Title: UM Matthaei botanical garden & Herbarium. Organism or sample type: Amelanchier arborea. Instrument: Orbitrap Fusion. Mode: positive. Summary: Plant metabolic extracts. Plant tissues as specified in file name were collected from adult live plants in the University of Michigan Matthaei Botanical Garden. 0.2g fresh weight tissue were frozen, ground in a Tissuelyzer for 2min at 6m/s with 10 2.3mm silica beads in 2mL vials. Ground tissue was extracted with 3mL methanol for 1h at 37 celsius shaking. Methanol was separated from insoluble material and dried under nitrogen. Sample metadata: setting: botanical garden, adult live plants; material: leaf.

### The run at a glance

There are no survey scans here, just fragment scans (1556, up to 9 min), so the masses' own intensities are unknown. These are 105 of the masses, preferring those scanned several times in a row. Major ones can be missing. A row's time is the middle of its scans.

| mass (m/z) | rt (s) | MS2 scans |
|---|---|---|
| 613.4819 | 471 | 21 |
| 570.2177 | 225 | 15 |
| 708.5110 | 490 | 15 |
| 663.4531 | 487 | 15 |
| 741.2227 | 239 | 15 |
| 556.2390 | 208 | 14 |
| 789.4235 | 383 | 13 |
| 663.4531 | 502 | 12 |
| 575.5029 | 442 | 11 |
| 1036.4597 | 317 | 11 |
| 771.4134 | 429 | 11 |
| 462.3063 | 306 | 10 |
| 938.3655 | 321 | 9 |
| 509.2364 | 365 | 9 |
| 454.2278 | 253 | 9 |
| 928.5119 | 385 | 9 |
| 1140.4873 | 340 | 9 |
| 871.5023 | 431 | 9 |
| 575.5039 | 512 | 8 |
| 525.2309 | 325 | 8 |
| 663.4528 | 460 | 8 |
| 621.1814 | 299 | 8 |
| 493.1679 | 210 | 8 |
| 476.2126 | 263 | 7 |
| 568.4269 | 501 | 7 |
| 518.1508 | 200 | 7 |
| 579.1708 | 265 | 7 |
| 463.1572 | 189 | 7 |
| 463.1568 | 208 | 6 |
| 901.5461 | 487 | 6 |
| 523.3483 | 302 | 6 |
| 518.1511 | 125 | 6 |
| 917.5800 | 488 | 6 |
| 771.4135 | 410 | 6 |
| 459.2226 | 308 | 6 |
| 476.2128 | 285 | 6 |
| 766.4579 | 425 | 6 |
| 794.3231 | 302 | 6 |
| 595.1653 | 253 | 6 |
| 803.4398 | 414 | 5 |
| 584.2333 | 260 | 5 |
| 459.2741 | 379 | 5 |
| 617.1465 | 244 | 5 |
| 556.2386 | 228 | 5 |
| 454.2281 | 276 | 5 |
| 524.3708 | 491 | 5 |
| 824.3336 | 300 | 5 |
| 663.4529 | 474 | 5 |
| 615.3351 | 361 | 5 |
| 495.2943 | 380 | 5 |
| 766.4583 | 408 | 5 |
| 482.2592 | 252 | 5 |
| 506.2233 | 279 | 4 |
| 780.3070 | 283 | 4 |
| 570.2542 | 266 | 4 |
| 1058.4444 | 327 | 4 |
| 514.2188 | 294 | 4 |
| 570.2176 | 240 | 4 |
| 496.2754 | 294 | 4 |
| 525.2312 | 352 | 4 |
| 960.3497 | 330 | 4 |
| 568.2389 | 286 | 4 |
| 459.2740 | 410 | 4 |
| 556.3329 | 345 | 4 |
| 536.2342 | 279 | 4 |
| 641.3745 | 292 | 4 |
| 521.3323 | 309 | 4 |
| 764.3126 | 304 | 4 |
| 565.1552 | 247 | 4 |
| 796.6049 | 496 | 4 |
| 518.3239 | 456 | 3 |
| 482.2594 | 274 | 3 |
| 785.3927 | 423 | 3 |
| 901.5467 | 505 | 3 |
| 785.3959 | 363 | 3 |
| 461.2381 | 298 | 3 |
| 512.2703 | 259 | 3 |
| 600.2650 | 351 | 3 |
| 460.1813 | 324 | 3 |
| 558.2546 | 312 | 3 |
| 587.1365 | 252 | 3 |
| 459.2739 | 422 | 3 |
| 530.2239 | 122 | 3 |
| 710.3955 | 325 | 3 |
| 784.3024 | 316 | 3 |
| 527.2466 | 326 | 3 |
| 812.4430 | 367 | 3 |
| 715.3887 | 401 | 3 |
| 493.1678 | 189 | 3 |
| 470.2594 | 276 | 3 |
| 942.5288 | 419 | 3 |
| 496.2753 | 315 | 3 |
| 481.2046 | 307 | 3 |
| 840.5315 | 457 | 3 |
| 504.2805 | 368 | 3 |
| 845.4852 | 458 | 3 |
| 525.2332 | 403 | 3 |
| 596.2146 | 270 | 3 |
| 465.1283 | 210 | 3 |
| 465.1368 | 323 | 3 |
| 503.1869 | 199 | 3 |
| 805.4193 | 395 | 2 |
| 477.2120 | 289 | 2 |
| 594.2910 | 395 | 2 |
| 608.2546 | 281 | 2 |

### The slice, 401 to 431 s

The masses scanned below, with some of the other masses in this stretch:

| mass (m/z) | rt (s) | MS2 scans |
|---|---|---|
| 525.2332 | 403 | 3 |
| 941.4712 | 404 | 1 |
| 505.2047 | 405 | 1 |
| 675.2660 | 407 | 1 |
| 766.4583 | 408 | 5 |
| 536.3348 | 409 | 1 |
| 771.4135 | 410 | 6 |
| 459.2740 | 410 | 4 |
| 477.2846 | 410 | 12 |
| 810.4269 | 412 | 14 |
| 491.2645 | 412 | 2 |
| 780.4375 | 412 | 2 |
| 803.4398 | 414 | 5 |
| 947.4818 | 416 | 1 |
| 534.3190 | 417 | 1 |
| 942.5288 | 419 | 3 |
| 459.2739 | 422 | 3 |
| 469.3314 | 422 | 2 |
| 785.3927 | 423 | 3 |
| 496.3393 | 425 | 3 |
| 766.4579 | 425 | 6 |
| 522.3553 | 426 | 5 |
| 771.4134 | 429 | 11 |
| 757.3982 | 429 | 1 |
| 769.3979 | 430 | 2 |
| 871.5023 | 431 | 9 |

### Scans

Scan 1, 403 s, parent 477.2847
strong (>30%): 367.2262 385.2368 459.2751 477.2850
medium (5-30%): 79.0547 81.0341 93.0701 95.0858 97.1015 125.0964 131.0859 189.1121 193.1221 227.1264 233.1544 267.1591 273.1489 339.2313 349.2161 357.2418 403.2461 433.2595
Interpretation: The ion is C27H41O7+.
Fragment ions:
- m/z 79.0547 C6H7+
- m/z 81.0341 C5H5O+
- m/z 93.0701 C7H9+
- m/z 95.0858 C7H11+
- m/z 97.1015 C7H13+
- m/z 125.0964 C8H13O+
- m/z 131.0859 C10H11+
- m/z 189.1121 C9H17O4+
- m/z 193.1221 C12H17O2+
- m/z 233.1544 C15H21O2+
- m/z 267.1591 C15H23O4+
- m/z 273.1489 C17H21O3+
- m/z 339.2313 C23H31O2+
- m/z 349.2161 C24H29O2+
- m/z 357.2418 C23H33O3+
- m/z 367.2262 C24H31O3+
- m/z 385.2368 C24H33O4+ loss of C3H8O3
- m/z 433.2595 C25H37O6+ loss of C2H4O
- m/z 459.2751 C27H39O6+ loss of H2O
- m/z 477.2850 C27H41O7+ precursor

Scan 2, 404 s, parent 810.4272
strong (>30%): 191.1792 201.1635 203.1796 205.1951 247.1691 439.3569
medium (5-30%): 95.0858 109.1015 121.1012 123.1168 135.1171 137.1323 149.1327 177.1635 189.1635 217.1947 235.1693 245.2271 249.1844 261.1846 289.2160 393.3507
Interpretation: Ion formula probably C41H64NO15+.
Fragment ions:
- m/z 95.0858 C7H11+
- m/z 109.1015 C8H13+
- m/z 121.1012 C9H13+
- m/z 123.1168 C9H15+
- m/z 135.1171 C10H15+
- m/z 137.1323 C10H17+
- m/z 149.1327 C11H17+
- m/z 177.1635 C13H21+
- m/z 189.1635 C14H21+
- m/z 191.1792 C14H23+
- m/z 201.1635 C15H21+
- m/z 203.1796 C15H23+
- m/z 205.1951 C15H25+
- m/z 217.1947 C16H25+
- m/z 235.1693 C15H23O2+
- m/z 245.2271 C18H29+
- m/z 247.1691 C16H23O2+
- m/z 249.1844 C16H25O2+
- m/z 261.1846 C17H25O2+
- m/z 289.2160 C19H29O2+
- m/z 393.3507 C29H45+
- m/z 439.3569 C30H47O2+
Ranked candidates for C41H60O15 [M+NH4]+:
- 0.19 Betavulgaroside II, CC1(C)CCC2(C(=O)O)CCC3(C)C(=CCC4C5(C)CCC(OC6OC(C(=O)O)C7OC(O)(C(=O)O)C(OCC(=O)O)OC7C6O)C(C)(C)C5CCC43C)C2C1
- 0.04 CC1(C)CCC2(C(=O)OC3OC(C(=O)O)C(O)C(O)C3O)CCC3(C)C(=CCC4C5(C)CCC(OC6OC(C(=O)O)C(=O)OC6O)C(C)(C)C5CCC43C)C2C1 (in silico)
- 0.77 something else

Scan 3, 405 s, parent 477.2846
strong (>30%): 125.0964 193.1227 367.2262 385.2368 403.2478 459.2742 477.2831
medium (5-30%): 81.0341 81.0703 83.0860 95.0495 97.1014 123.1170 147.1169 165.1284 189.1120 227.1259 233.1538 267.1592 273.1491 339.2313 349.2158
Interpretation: The ion is C27H41O7+.
Fragment ions:
- m/z 81.0341 C5H5O+
- m/z 81.0703 C6H9+
- m/z 83.0860 C6H11+
- m/z 95.0495 C6H7O+
- m/z 97.1014 C7H13+
- m/z 123.1170 C9H15+
- m/z 125.0964 C8H13O+
- m/z 147.1169 C11H15+
- m/z 165.1284 C11H17O+
- m/z 189.1120 C9H17O4+
- m/z 193.1227 C12H17O2+
- m/z 233.1538 C15H21O2+
- m/z 267.1592 C15H23O4+
- m/z 273.1491 C17H21O3+
- m/z 339.2313 C23H31O2+
- m/z 349.2158 C24H29O2+
- m/z 367.2262 C24H31O3+
- m/z 385.2368 C24H33O4+ loss of C3H8O3
- m/z 403.2478 C24H35O5+ loss of C3H6O2
- m/z 459.2742 C27H39O6+ loss of H2O
- m/z 477.2831 C27H41O7+ precursor

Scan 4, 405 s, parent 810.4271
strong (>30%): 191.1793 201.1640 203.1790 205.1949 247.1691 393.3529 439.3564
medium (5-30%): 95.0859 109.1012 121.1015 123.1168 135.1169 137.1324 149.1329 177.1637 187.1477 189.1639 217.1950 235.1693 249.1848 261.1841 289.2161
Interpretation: Ion formula probably C41H64NO15+.
Fragment ions:
- m/z 95.0859 C7H11+
- m/z 109.1012 C8H13+
- m/z 121.1015 C9H13+
- m/z 123.1168 C9H15+
- m/z 135.1169 C10H15+
- m/z 137.1324 C10H17+
- m/z 149.1329 C11H17+
- m/z 177.1637 C13H21+
- m/z 187.1477 C14H19+
- m/z 189.1639 C14H21+
- m/z 191.1793 C14H23+
- m/z 201.1640 C15H21+
- m/z 203.1790 C15H23+
- m/z 205.1949 C15H25+
- m/z 217.1950 C16H25+
- m/z 235.1693 C15H23O2+
- m/z 247.1691 C16H23O2+
- m/z 249.1848 C16H25O2+
- m/z 261.1841 C17H25O2+
- m/z 289.2161 C19H29O2+
- m/z 393.3529 C29H45+
- m/z 439.3564 C30H47O2+
Ranked candidates for C41H60O15 [M+NH4]+:
- 0.19 Betavulgaroside II, CC1(C)CCC2(C(=O)O)CCC3(C)C(=CCC4C5(C)CCC(OC6OC(C(=O)O)C7OC(O)(C(=O)O)C(OCC(=O)O)OC7C6O)C(C)(C)C5CCC43C)C2C1
- 0.03 CC1(C)CCC2(C(=O)OC3OC(C(=O)O)C(O)C(O)C3O)CCC3(C)C(=CCC4C5(C)CCC(OC6OC(C(=O)O)C(=O)OC6O)C(C)(C)C5CCC43C)C2C1 (in silico)
- 0.78 something else

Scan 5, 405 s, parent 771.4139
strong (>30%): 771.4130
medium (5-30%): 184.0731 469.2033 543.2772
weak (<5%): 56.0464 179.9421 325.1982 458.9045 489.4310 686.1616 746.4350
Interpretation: Ion C37H64NaO15+, likely [M+Na]+ of C37H64O15; structure open. This scan alone may not settle the call.
Fragment ions:
- m/z 325.1982 C16H30NaO5+
- m/z 469.2033 C21H34NaO10+
- m/z 489.4310 C32H57O3+
- m/z 543.2772 C25H44NaO11+
- m/z 771.4130 C37H64NaO15+ precursor

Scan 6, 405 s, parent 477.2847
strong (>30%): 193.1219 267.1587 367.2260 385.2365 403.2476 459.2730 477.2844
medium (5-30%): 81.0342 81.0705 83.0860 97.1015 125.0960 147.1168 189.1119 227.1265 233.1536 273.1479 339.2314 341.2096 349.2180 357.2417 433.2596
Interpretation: The ion is C27H41O7+.
Fragment ions:
- m/z 81.0342 C5H5O+
- m/z 81.0705 C6H9+
- m/z 83.0860 C6H11+
- m/z 97.1015 C7H13+
- m/z 125.0960 C8H13O+
- m/z 147.1168 C11H15+
- m/z 189.1119 C9H17O4+
- m/z 193.1219 C12H17O2+
- m/z 233.1536 C15H21O2+
- m/z 267.1587 C15H23O4+
- m/z 273.1479 C17H21O3+
- m/z 339.2314 C23H31O2+
- m/z 357.2417 C23H33O3+
- m/z 367.2260 C24H31O3+
- m/z 385.2365 C24H33O4+ loss of C3H8O3
- m/z 403.2476 C24H35O5+ loss of C3H6O2
- m/z 433.2596 C25H37O6+ loss of C2H4O
- m/z 459.2730 C27H39O6+ loss of H2O
- m/z 477.2844 C27H41O7+ precursor

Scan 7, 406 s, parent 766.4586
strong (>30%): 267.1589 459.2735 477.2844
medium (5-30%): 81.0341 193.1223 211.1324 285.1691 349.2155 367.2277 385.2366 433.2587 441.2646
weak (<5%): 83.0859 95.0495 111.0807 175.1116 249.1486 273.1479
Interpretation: Appears at about the same time as scan 5, and together they fit one molecule, C37H64O15, as [M+Na]+ there and [M+NH4]+ here. So this ion is probably C37H68NO15+.
Fragment ions:
- m/z 81.0341 C5H5O+
- m/z 83.0859 C6H11+
- m/z 175.1116 C12H15O+
- m/z 193.1223 C12H17O2+
- m/z 211.1324 C12H19O3+
- m/z 267.1589 C15H23O4+
- m/z 285.1691 C15H25O5+
- m/z 349.2155 C24H29O2+
- m/z 367.2277 C24H31O3+
- m/z 385.2366 C24H33O4+

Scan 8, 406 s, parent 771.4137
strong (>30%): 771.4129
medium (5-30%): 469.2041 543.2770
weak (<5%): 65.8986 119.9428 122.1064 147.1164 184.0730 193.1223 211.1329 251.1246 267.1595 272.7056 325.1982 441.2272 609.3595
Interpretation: Ion C37H64NaO15+, likely [M+Na]+ of C37H64O15; structure open.
Fragment ions:
- m/z 193.1223 C12H17O2+
- m/z 211.1329 C12H19O3+
- m/z 251.1246 C12H20NaO4+
- m/z 267.1595 C15H23O4+
- m/z 325.1982 C16H30NaO5+
- m/z 469.2041 C21H34NaO10+
- m/z 543.2770 C25H44NaO11+
- m/z 609.3595 C31H54NaO10+
- m/z 771.4129 C37H64NaO15+ precursor

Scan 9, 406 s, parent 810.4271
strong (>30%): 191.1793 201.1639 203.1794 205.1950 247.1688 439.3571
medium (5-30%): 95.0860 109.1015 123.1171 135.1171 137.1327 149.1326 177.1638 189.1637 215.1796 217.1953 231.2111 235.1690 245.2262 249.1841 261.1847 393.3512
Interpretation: Ion formula probably C41H64NO15+.
Fragment ions:
- m/z 95.0860 C7H11+
- m/z 109.1015 C8H13+
- m/z 123.1171 C9H15+
- m/z 135.1171 C10H15+
- m/z 137.1327 C10H17+
- m/z 149.1326 C11H17+
- m/z 177.1638 C13H21+
- m/z 189.1637 C14H21+
- m/z 191.1793 C14H23+
- m/z 201.1639 C15H21+
- m/z 203.1794 C15H23+
- m/z 205.1950 C15H25+
- m/z 215.1796 C16H23+
- m/z 217.1953 C16H25+
- m/z 231.2111 C17H27+
- m/z 235.1690 C15H23O2+
- m/z 245.2262 C18H29+
- m/z 247.1688 C16H23O2+
- m/z 249.1841 C16H25O2+
- m/z 261.1847 C17H25O2+
- m/z 393.3512 C29H45+
- m/z 439.3571 C30H47O2+
Ranked candidates for C41H60O15 [M+NH4]+:
- 0.19 Betavulgaroside II, CC1(C)CCC2(C(=O)O)CCC3(C)C(=CCC4C5(C)CCC(OC6OC(C(=O)O)C7OC(O)(C(=O)O)C(OCC(=O)O)OC7C6O)C(C)(C)C5CCC43C)C2C1
- 0.03 CC1(C)CCC2(C(=O)OC3OC(C(=O)O)C(O)C(O)C3O)CCC3(C)C(=CCC4C5(C)CCC(OC6OC(C(=O)O)C(=O)OC6O)C(C)(C)C5CCC43C)C2C1 (in silico)
- 0.78 something else

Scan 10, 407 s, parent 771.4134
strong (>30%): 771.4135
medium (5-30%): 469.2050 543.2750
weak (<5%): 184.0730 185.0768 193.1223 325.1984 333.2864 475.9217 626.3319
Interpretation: Ion C37H64NaO15+, likely [M+Na]+ of C37H64O15; structure open.
Fragment ions:
- m/z 193.1223 C12H17O2+
- m/z 325.1984 C16H30NaO5+
- m/z 469.2050 C21H34NaO10+
- m/z 771.4135 C37H64NaO15+ precursor

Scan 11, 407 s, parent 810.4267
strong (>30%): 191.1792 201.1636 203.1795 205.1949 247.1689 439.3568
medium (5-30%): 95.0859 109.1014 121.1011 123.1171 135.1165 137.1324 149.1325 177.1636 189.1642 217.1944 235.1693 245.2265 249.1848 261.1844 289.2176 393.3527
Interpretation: Ion formula probably C41H64NO15+.
Fragment ions:
- m/z 95.0859 C7H11+
- m/z 109.1014 C8H13+
- m/z 121.1011 C9H13+
- m/z 123.1171 C9H15+
- m/z 135.1165 C10H15+
- m/z 137.1324 C10H17+
- m/z 149.1325 C11H17+
- m/z 177.1636 C13H21+
- m/z 189.1642 C14H21+
- m/z 191.1792 C14H23+
- m/z 201.1636 C15H21+
- m/z 203.1795 C15H23+
- m/z 205.1949 C15H25+
- m/z 217.1944 C16H25+
- m/z 235.1693 C15H23O2+
- m/z 245.2265 C18H29+
- m/z 247.1689 C16H23O2+
- m/z 249.1848 C16H25O2+
- m/z 261.1844 C17H25O2+
- m/z 393.3527 C29H45+
- m/z 439.3568 C30H47O2+
Ranked candidates for C41H60O15 [M+NH4]+:
- 0.19 Betavulgaroside II, CC1(C)CCC2(C(=O)O)CCC3(C)C(=CCC4C5(C)CCC(OC6OC(C(=O)O)C7OC(O)(C(=O)O)C(OCC(=O)O)OC7C6O)C(C)(C)C5CCC43C)C2C1
- 0.04 CC1(C)CCC2(C(=O)OC3OC(C(=O)O)C(O)C(O)C3O)CCC3(C)C(=CCC4C5(C)CCC(OC6OC(C(=O)O)C(=O)OC6O)C(C)(C)C5CCC43C)C2C1 (in silico)
- 0.77 something else

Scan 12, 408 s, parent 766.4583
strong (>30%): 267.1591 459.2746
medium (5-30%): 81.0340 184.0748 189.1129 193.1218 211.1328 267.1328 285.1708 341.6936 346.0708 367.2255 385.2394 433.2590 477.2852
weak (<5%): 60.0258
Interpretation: Appears at about the same time as scan 5, and together they fit one molecule, C37H64O15, as [M+Na]+ there and [M+NH4]+ here. So this ion is probably C37H68NO15+.
Fragment ions:
- m/z 81.0340 C5H5O+
- m/z 184.0748 C12H10NO+
- m/z 189.1129 C9H17O4+
- m/z 193.1218 C12H17O2+
- m/z 211.1328 C12H19O3+
- m/z 267.1591 C15H23O4+
- m/z 346.0708 C20H12NO5+

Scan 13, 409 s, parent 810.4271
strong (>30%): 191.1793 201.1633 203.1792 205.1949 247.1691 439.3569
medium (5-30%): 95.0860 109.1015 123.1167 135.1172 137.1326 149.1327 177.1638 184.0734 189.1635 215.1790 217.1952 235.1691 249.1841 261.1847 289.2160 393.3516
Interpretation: Ion formula probably C41H64NO15+.
Fragment ions:
- m/z 95.0860 C7H11+
- m/z 109.1015 C8H13+
- m/z 123.1167 C9H15+
- m/z 135.1172 C10H15+
- m/z 137.1326 C10H17+
- m/z 149.1327 C11H17+
- m/z 177.1638 C13H21+
- m/z 189.1635 C14H21+
- m/z 191.1793 C14H23+
- m/z 201.1633 C15H21+
- m/z 203.1792 C15H23+
- m/z 205.1949 C15H25+
- m/z 215.1790 C16H23+
- m/z 217.1952 C16H25+
- m/z 235.1691 C15H23O2+
- m/z 247.1691 C16H23O2+
- m/z 249.1841 C16H25O2+
- m/z 261.1847 C17H25O2+
- m/z 289.2160 C19H29O2+
- m/z 393.3516 C29H45+
- m/z 439.3569 C30H47O2+
Ranked candidates for C41H60O15 [M+NH4]+:
- 0.19 Betavulgaroside II, CC1(C)CCC2(C(=O)O)CCC3(C)C(=CCC4C5(C)CCC(OC6OC(C(=O)O)C7OC(O)(C(=O)O)C(OCC(=O)O)OC7C6O)C(C)(C)C5CCC43C)C2C1
- 0.03 CC1(C)CCC2(C(=O)OC3OC(C(=O)O)C(O)C(O)C3O)CCC3(C)C(=CCC4C5(C)CCC(OC6OC(C(=O)O)C(=O)OC6O)C(C)(C)C5CCC43C)C2C1 (in silico)
- 0.78 something else

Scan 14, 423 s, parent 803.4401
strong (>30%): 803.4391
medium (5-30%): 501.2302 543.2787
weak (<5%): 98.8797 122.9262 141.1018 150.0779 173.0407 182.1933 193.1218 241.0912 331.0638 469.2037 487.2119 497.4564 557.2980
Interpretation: Small ions: 150.0779 C6H8N5+, 141.1018 C7H13N2O+. Formula: undetermined. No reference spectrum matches.

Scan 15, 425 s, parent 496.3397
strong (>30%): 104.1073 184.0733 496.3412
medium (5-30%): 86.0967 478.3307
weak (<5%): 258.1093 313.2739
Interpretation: LPC 16:0, C24H50NO7P, [M+H]+; lysophosphatidylcholine by its class-specific fragments.
Fragment ions:
- m/z 86.0967 C5H12N+
- m/z 104.1073 C5H14NO+
- m/z 184.0733 C5H15NO4P+
- m/z 478.3307 C24H49NO6P+ loss of H2O
- m/z 496.3412 C24H51NO7P+ precursor

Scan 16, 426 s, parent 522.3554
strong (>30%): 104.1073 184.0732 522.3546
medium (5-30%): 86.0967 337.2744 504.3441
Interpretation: Lipid: LPC 18:1 (C26H52NO7P, [M+H]+).
Fragment ions:
- m/z 86.0967 C5H12N+
- m/z 104.1073 C5H14NO+
- m/z 184.0732 C5H15NO4P+
- m/z 337.2744 C21H37O3+
- m/z 504.3441 C26H51NO6P+ loss of H2O
- m/z 522.3546 C26H53NO7P+ precursor

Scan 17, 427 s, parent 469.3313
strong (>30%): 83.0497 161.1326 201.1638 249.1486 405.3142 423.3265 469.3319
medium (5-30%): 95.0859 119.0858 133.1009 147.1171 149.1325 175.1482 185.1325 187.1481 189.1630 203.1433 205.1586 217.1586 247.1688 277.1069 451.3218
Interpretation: The ion is C30H45O4+. Class: Prenol lipids.
Fragment ions:
- m/z 83.0497 C5H7O+
- m/z 95.0859 C7H11+
- m/z 119.0858 C9H11+
- m/z 133.1009 C10H13+
- m/z 147.1171 C11H15+
- m/z 149.1325 C11H17+
- m/z 161.1326 C12H17+
- m/z 175.1482 C13H19+
- m/z 185.1325 C14H17+
- m/z 187.1481 C14H19+
- m/z 189.1630 C14H21+
- m/z 201.1638 C15H21+
- m/z 203.1433 C14H19O+
- m/z 205.1586 C14H21O+
- m/z 217.1586 C15H21O+
- m/z 247.1688 C16H23O2+
- m/z 249.1486 C15H21O3+
- m/z 405.3142 C29H41O+ loss of CH2O2 + H2O
- m/z 423.3265 C29H43O2+ loss of CH2O2
- m/z 451.3218 C30H43O3+ loss of H2O
- m/z 469.3319 C30H45O4+ precursor

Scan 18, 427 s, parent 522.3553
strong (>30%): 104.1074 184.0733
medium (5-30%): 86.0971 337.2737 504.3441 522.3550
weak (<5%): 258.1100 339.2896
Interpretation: Lipid: LPC 18:1 (C26H52NO7P, [M+H]+).
Fragment ions:
- m/z 86.0971 C5H12N+
- m/z 104.1074 C5H14NO+
- m/z 184.0733 C5H15NO4P+
- m/z 337.2737 C21H37O3+
- m/z 504.3441 C26H51NO6P+ loss of H2O
- m/z 522.3550 C26H53NO7P+ precursor

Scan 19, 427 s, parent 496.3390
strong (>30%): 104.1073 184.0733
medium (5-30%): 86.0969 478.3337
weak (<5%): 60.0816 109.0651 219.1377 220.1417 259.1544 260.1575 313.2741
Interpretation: Fragments are those of a lysophosphatidylcholine. Mass fits LPC 16:0, C24H50NO7P, as [M+H]+.
Fragment ions:
- m/z 86.0969 C5H12N+
- m/z 104.1073 C5H14NO+
- m/z 184.0733 C5H15NO4P+

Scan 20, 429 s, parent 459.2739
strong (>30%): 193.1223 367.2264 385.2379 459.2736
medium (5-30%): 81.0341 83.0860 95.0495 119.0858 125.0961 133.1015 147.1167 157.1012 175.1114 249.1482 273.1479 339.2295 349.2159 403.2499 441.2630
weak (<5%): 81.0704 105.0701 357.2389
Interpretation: The ion is C27H39O6+.
Fragment ions:
- m/z 81.0341 C5H5O+
- m/z 81.0704 C6H9+
- m/z 83.0860 C6H11+
- m/z 95.0495 C6H7O+
- m/z 105.0701 C8H9+
- m/z 119.0858 C9H11+
- m/z 125.0961 C8H13O+
- m/z 133.1015 C10H13+
- m/z 147.1167 C11H15+
- m/z 157.1012 C12H13+
- m/z 175.1114 C12H15O+
- m/z 193.1223 C12H17O2+
- m/z 249.1482 C15H21O3+
- m/z 273.1479 C17H21O3+
- m/z 349.2159 C24H29O2+
- m/z 367.2264 C24H31O3+ loss of C3H8O3
- m/z 385.2379 C24H33O4+ loss of C3H6O2
- m/z 441.2630 C27H37O5+ loss of H2O
- m/z 459.2736 C27H39O6+ precursor

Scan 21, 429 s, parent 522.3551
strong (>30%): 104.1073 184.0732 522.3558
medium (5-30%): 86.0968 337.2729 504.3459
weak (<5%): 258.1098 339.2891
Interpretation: LPC 18:1, C26H52NO7P, [M+H]+; lysophosphatidylcholine by its class-specific fragments.
Fragment ions:
- m/z 86.0968 C5H12N+
- m/z 104.1073 C5H14NO+
- m/z 184.0732 C5H15NO4P+
- m/z 337.2729 C21H37O3+
- m/z 504.3459 C26H51NO6P+ loss of H2O
- m/z 522.3558 C26H53NO7P+ precursor

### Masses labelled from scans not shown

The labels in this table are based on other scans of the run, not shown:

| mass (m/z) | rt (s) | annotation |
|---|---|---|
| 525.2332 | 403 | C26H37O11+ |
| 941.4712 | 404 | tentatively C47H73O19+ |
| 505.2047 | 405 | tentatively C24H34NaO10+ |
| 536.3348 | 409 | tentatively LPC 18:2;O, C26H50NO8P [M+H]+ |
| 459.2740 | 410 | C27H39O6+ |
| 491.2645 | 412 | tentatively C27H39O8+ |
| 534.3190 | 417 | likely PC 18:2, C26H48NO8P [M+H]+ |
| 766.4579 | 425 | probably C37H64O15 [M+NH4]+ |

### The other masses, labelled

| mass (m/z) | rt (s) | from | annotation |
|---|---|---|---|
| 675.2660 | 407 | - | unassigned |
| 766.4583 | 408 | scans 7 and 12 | probably C37H64O15 [M+NH4]+ |
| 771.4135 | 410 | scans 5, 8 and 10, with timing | probably [M+Na]+ of the molecule that gives 766.4583 (C37H64O15) |
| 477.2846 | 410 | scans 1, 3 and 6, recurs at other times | C27H41O7+ (perhaps background, or a peak's tail) |
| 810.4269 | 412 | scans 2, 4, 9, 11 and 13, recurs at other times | tentatively C41H64NO15+ (perhaps background, or a peak's tail) |
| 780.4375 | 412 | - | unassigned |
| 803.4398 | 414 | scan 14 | unassigned |
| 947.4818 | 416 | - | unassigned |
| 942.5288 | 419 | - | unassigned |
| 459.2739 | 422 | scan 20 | C27H39O6+ |
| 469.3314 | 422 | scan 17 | C30H45O4+ |
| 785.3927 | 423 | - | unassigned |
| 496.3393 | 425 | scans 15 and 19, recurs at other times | LPC 16:0, C24H50NO7P [M+H]+ (perhaps background, or a peak's tail) |
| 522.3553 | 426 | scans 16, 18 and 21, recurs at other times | LPC 18:1, C26H52NO7P [M+H]+ (perhaps background, or a peak's tail) |
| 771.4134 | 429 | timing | probably [M+Na]+ of the molecule that gives 766.4579 (C37H64O15) |
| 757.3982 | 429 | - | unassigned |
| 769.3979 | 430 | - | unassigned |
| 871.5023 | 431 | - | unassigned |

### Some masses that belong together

- At 408 s, 2 masses probably come from one molecule, C37H64O15: 766.4583 [M+NH4]+ and 771.4135 [M+Na]+.
- At 425 s, 2 masses probably come from one molecule, C37H64O15: 766.4579 [M+NH4]+ and 771.4134 [M+Na]+.